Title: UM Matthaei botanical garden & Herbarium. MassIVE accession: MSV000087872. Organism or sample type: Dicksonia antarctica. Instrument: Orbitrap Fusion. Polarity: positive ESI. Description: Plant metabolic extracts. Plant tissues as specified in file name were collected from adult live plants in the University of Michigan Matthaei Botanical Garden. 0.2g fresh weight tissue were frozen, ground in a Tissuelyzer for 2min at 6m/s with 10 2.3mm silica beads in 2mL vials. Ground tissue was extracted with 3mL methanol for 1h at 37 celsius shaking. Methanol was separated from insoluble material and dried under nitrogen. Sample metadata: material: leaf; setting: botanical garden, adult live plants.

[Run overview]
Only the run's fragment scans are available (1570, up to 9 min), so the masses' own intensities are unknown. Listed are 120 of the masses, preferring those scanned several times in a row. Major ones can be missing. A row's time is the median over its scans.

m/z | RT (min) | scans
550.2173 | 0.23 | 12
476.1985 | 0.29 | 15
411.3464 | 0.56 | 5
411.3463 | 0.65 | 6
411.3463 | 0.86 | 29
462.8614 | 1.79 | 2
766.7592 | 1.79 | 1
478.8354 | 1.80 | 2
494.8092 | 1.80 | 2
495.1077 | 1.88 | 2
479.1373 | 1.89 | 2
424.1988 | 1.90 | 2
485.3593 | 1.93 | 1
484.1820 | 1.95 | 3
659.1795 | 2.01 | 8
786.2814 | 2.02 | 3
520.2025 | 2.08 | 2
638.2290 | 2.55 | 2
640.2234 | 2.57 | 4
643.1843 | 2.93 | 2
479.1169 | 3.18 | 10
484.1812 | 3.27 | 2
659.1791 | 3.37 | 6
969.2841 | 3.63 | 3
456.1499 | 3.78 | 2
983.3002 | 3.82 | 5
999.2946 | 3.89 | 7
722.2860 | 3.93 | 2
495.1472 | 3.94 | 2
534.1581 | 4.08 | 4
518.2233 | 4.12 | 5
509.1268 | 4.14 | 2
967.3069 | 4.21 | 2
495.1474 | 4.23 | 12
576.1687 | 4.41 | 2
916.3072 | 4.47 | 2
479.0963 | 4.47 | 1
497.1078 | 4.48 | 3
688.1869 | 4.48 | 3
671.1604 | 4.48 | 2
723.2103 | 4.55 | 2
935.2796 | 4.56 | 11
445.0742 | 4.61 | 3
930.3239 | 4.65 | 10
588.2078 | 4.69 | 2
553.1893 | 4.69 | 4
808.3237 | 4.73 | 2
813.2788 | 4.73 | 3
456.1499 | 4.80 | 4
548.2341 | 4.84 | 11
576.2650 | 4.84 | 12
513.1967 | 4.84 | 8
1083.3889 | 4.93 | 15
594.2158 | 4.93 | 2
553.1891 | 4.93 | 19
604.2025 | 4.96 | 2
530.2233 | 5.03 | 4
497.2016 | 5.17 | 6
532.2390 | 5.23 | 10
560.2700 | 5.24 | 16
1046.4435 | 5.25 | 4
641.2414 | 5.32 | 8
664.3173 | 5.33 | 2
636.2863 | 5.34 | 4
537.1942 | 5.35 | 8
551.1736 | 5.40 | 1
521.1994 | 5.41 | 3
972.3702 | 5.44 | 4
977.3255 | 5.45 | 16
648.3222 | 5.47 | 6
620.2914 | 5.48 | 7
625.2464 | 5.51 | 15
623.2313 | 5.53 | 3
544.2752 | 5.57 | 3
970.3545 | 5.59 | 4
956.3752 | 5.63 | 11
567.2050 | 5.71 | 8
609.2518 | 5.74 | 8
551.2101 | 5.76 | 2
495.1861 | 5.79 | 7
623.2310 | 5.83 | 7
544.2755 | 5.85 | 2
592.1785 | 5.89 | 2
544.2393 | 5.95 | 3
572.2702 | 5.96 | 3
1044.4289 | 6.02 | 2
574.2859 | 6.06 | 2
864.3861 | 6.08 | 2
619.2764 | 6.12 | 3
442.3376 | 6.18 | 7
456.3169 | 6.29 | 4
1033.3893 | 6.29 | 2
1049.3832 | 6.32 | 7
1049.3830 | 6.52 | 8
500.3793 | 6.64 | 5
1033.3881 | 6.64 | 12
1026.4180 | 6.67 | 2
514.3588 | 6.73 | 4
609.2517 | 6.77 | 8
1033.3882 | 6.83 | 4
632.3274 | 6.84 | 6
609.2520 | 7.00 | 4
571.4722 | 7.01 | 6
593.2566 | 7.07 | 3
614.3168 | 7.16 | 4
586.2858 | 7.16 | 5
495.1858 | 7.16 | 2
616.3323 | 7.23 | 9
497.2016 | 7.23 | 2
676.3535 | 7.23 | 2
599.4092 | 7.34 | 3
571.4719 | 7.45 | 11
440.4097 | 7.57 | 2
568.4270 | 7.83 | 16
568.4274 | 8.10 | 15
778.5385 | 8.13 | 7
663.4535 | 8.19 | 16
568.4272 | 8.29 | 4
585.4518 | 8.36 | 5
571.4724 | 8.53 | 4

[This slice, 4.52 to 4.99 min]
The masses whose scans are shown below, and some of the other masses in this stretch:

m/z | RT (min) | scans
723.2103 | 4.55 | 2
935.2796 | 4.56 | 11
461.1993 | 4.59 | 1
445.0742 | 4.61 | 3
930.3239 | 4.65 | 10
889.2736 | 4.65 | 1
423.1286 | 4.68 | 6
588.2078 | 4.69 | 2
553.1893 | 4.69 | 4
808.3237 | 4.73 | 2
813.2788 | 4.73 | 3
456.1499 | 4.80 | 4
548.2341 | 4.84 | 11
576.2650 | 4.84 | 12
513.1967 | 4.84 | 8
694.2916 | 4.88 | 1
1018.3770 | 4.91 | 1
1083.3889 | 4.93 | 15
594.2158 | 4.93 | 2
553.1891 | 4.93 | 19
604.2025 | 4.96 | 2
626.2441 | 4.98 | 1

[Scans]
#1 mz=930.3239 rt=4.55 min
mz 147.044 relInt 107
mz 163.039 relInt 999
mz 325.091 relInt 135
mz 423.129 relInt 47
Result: C41H56NO23+; most likely C41H52O23 as [M+NH4]+. No structure assigned.
Fragment ions: m/z 423.129 C20H23O10+; m/z 325.091 C15H17O8+; m/z 147.044 C9H7O2+

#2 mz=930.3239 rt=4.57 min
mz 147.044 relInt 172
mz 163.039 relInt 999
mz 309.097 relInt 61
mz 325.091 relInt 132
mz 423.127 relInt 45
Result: C41H56NO23+; most likely C41H52O23 as [M+NH4]+. No structure assigned.
Fragment ions: m/z 423.127 C20H23O10+; m/z 325.091 C15H17O8+; m/z 309.097 C15H17O7+; m/z 147.044 C9H7O2+

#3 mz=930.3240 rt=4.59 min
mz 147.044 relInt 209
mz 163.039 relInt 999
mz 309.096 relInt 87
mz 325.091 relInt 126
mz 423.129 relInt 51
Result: C41H56NO23+; most likely C41H52O23 as [M+NH4]+. No structure assigned.
Fragment ions: m/z 423.129 C20H23O10+; m/z 325.091 C15H17O8+; m/z 309.096 C15H17O7+; m/z 147.044 C9H7O2+

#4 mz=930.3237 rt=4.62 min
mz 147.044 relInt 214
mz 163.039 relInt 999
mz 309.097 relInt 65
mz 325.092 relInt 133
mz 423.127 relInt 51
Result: C41H56NO23+; most likely C41H52O23 as [M+NH4]+. No structure assigned.
Fragment ions: m/z 423.127 C20H23O10+; m/z 325.092 C15H17O8+; m/z 309.097 C15H17O7+; m/z 147.044 C9H7O2+

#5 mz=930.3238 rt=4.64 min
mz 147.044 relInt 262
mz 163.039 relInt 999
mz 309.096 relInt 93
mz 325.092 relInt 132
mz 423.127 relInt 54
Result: C41H56NO23+; most likely C41H52O23 as [M+NH4]+. No structure assigned.
Fragment ions: m/z 423.127 C20H23O10+; m/z 325.092 C15H17O8+; m/z 309.096 C15H17O7+; m/z 147.044 C9H7O2+

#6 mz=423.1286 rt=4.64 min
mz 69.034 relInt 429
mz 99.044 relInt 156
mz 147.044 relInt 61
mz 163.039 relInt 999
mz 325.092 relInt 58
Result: [M+H-H2O]+ of C20H24O11; a weak lead is C=C(CCO)C(=O)OCC1OC(OC(=O)C=Cc2ccc(O)c(O)c2)C(O)C(O)C1O or something close to it.
Fragment ions: m/z 325.092 C15H17O8+ loss of C5H6O2; m/z 147.044 C9H7O2+; m/z 99.044 C5H7O2+; m/z 69.034 C4H5O+
Ranked candidates for C20H24O11 [M+H-H2O]+: C=C(CCO)C(=O)OCC1OC(OC(=O)C=Cc2ccc(O)c(O)c2)C(O)C(O)C1O (0.41); not listed (0.59)

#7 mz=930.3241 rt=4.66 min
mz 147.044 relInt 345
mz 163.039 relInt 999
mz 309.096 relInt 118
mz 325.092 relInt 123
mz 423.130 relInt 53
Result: C41H56NO23+; most likely C41H52O23 as [M+NH4]+. No structure assigned.
Fragment ions: m/z 423.130 C20H23O10+; m/z 325.092 C15H17O8+; m/z 309.096 C15H17O7+; m/z 147.044 C9H7O2+

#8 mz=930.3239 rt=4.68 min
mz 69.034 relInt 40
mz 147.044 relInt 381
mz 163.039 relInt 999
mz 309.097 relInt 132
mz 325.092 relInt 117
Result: C41H56NO23+; most likely C41H52O23 as [M+NH4]+. No structure assigned.
Fragment ions: m/z 325.092 C15H17O8+; m/z 309.097 C15H17O7+; m/z 147.044 C9H7O2+; m/z 69.034 C4H5O+

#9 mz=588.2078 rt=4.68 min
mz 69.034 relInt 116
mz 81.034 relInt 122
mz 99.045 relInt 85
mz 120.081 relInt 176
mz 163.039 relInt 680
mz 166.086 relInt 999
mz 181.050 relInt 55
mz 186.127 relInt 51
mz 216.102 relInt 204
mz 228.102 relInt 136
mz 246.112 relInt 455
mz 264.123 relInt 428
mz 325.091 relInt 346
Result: Composition C29H34NO12+; not identified further.
Fragment ions: m/z 325.091 C15H17O8+; m/z 264.123 C14H18NO4+; m/z 246.112 C14H16NO3+; m/z 228.102 C14H14NO2+; m/z 216.102 C13H14NO2+; m/z 186.127 C13H16N+; m/z 181.050 C9H9O4+; m/z 166.086 C9H12NO2+; m/z 120.081 C8H10N+; m/z 99.045 C5H7O2+; m/z 81.034 C5H5O+; m/z 69.034 C4H5O+

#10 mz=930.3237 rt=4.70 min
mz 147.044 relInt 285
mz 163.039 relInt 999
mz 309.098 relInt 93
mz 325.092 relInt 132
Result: C41H56NO23+; most likely C41H52O23 as [M+NH4]+. No structure assigned.
Fragment ions: m/z 325.092 C15H17O8+; m/z 309.098 C15H17O7+; m/z 147.044 C9H7O2+

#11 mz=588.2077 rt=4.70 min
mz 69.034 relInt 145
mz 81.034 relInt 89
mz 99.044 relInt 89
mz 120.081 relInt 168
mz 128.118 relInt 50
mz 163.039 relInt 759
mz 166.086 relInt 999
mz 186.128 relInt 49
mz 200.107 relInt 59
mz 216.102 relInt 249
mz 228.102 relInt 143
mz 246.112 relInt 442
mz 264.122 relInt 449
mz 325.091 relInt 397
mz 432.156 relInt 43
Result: Composition C29H34NO12+; not identified further.
Fragment ions: m/z 325.091 C15H17O8+; m/z 264.122 C14H18NO4+; m/z 246.112 C14H16NO3+; m/z 228.102 C14H14NO2+; m/z 216.102 C13H14NO2+; m/z 200.107 C13H14NO+; m/z 186.128 C13H16N+; m/z 166.086 C9H12NO2+; m/z 120.081 C8H10N+; m/z 99.044 C5H7O2+; m/z 81.034 C5H5O+; m/z 69.034 C4H5O+

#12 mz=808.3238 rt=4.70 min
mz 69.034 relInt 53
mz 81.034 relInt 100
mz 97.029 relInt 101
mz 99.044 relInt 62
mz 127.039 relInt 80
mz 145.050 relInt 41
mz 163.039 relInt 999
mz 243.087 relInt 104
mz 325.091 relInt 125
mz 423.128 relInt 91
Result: By mass alone: 127.039 C6H7O3+, 99.044 C5H7O2+, 97.029 C5H5O2+, 81.034 C5H5O+, 69.034 C4H5O+. No confident formula. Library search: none.

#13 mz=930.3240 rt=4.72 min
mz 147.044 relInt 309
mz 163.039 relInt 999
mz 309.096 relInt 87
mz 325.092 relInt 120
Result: C41H56NO23+; most likely C41H52O23 as [M+NH4]+. No structure assigned.
Fragment ions: m/z 325.092 C15H17O8+; m/z 309.096 C15H17O7+; m/z 147.044 C9H7O2+

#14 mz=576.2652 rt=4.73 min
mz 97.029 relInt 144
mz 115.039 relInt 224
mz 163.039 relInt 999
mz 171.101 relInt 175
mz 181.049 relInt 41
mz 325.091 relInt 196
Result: C26H42NO13+; most likely C26H38O13 as [M+NH4]+. No structure assigned.
Fragment ions: m/z 325.091 C15H17O8+; m/z 181.049 C9H9O4+; m/z 171.101 C9H15O3+; m/z 115.039 C5H7O3+; m/z 97.029 C5H5O2+

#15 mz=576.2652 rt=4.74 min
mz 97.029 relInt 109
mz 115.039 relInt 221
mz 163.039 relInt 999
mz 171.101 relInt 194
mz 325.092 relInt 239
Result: C26H42NO13+; most likely C26H38O13 as [M+NH4]+. No structure assigned.
Fragment ions: m/z 325.092 C15H17O8+; m/z 171.101 C9H15O3+; m/z 115.039 C5H7O3+; m/z 97.029 C5H5O2+

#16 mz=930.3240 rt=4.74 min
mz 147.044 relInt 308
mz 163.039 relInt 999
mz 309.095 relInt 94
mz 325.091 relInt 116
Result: C41H56NO23+; most likely C41H52O23 as [M+NH4]+. No structure assigned.
Fragment ions: m/z 325.091 C15H17O8+; m/z 147.044 C9H7O2+

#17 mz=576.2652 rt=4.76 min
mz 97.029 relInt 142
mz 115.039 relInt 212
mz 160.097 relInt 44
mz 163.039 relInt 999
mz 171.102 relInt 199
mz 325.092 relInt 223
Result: C26H42NO13+; most likely C26H38O13 as [M+NH4]+. No structure assigned.
Fragment ions: m/z 325.092 C15H17O8+; m/z 171.102 C9H15O3+; m/z 160.097 C7H14NO3+; m/z 115.039 C5H7O3+; m/z 97.029 C5H5O2+

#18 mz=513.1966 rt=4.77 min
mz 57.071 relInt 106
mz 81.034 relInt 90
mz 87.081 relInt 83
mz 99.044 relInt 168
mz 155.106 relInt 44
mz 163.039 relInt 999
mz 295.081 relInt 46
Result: Best ion formula, uncertain: C24H33O12+.
Fragment ions: m/z 295.081 C14H15O7+; m/z 155.106 C9H15O2+; m/z 99.044 C5H7O2+; m/z 87.081 C5H11O+; m/z 81.034 C5H5O+; m/z 57.071 C4H9+

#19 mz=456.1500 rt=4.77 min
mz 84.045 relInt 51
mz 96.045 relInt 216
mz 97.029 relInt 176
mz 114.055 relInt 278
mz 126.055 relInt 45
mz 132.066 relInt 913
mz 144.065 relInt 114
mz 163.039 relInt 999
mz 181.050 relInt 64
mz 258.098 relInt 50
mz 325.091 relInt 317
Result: Composition C20H26NO11+; not identified further.
Fragment ions: m/z 325.091 C15H17O8+; m/z 258.098 C11H16NO6+; m/z 181.050 C9H9O4+; m/z 144.065 C6H10NO3+; m/z 132.066 C5H10NO3+; m/z 126.055 C6H8NO2+; m/z 114.055 C5H8NO2+; m/z 97.029 C5H5O2+; m/z 96.045 C5H6NO+; m/z 84.045 C4H6NO+

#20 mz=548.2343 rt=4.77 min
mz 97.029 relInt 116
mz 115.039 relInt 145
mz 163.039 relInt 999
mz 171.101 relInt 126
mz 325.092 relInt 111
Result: [M+NH4]+ of C24H34O13; a weak lead is CCC(C)OC1OC(COC2OCC(O)(COC(=O)C=Cc3ccc(O)c(O)c3)C2O)C(O)C(O)C1O or something close to it.
Fragment ions: m/z 325.092 C15H17O8+; m/z 171.101 C9H15O3+; m/z 115.039 C5H7O3+; m/z 97.029 C5H5O2+

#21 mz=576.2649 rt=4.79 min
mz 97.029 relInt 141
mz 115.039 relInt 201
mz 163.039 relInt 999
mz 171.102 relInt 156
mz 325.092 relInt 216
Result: C26H42NO13+; most likely C26H38O13 as [M+NH4]+. No structure assigned.
Fragment ions: m/z 325.092 C15H17O8+; m/z 171.102 C9H15O3+; m/z 115.039 C5H7O3+; m/z 97.029 C5H5O2+

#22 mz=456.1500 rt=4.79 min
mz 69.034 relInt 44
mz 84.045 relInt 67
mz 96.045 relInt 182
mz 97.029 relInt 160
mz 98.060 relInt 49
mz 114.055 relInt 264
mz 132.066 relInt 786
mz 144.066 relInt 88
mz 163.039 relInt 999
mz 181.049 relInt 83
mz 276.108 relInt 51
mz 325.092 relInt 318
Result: Composition C20H26NO11+; not identified further.
Fragment ions: m/z 325.092 C15H17O8+; m/z 276.108 C11H18NO7+; m/z 181.049 C9H9O4+; m/z 144.066 C6H10NO3+; m/z 132.066 C5H10NO3+; m/z 114.055 C5H8NO2+; m/z 98.060 C5H8NO+; m/z 97.029 C5H5O2+; m/z 96.045 C5H6NO+; m/z 84.045 C4H6NO+; m/z 69.034 C4H5O+

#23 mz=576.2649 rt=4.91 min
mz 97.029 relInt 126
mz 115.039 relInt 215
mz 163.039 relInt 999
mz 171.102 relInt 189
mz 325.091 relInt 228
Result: C26H42NO13+; most likely C26H38O13 as [M+NH4]+. No structure assigned.
Fragment ions: m/z 325.091 C15H17O8+; m/z 171.102 C9H15O3+; m/z 115.039 C5H7O3+; m/z 97.029 C5H5O2+

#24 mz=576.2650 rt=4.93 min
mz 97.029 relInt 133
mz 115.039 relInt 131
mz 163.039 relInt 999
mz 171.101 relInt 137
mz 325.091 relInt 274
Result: C26H42NO13+; most likely C26H38O13 as [M+NH4]+. No structure assigned.
Fragment ions: m/z 325.091 C15H17O8+; m/z 171.101 C9H15O3+; m/z 115.039 C5H7O3+; m/z 97.029 C5H5O2+

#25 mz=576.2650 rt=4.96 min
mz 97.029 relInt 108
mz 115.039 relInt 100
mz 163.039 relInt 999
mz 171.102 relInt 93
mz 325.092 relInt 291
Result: C26H42NO13+; most likely C26H38O13 as [M+NH4]+. No structure assigned.
Fragment ions: m/z 325.092 C15H17O8+; m/z 171.102 C9H15O3+; m/z 115.039 C5H7O3+; m/z 97.029 C5H5O2+

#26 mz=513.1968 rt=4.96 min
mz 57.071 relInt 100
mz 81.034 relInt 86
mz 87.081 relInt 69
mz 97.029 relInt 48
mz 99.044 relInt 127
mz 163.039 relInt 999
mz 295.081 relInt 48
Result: Best ion formula, uncertain: C24H33O12+.
Fragment ions: m/z 295.081 C14H15O7+; m/z 99.044 C5H7O2+; m/z 97.029 C5H5O2+; m/z 87.081 C5H11O+; m/z 81.034 C5H5O+; m/z 57.071 C4H9+

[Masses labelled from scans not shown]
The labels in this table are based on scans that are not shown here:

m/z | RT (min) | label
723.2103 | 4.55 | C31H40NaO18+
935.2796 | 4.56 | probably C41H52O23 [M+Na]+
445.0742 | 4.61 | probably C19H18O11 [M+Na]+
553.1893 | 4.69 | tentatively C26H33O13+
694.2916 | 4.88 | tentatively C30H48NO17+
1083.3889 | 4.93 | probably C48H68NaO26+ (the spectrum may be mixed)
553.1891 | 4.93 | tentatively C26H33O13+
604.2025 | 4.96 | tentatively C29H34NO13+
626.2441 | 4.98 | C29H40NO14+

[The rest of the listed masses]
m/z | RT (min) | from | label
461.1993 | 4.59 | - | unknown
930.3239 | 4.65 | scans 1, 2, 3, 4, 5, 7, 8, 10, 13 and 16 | probably C41H52O23 [M+NH4]+
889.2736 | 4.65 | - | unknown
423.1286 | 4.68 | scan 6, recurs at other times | tentatively C=C(CCO)C(=O)OCC1OC(OC(=O)C=Cc2ccc(O)c(O)c2)C(O)C(O)C1O or an isomer, C20H24O11 [M+H-H2O]+ (perhaps background, or a peak's tail)
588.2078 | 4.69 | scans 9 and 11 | C29H34NO12+
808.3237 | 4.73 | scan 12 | unknown
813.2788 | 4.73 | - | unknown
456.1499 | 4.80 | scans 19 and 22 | C20H26NO11+
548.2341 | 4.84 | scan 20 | tentatively CCC(C)OC1OC(COC2OCC(O)(COC(=O)C=Cc3ccc(O)c(O)c3)C2O)C(O)C(O)C1O or an isomer, C24H34O13 [M+NH4]+
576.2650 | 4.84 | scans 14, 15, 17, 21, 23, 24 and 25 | probably C26H38O13 [M+NH4]+
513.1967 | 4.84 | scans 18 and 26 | tentatively C24H33O12+
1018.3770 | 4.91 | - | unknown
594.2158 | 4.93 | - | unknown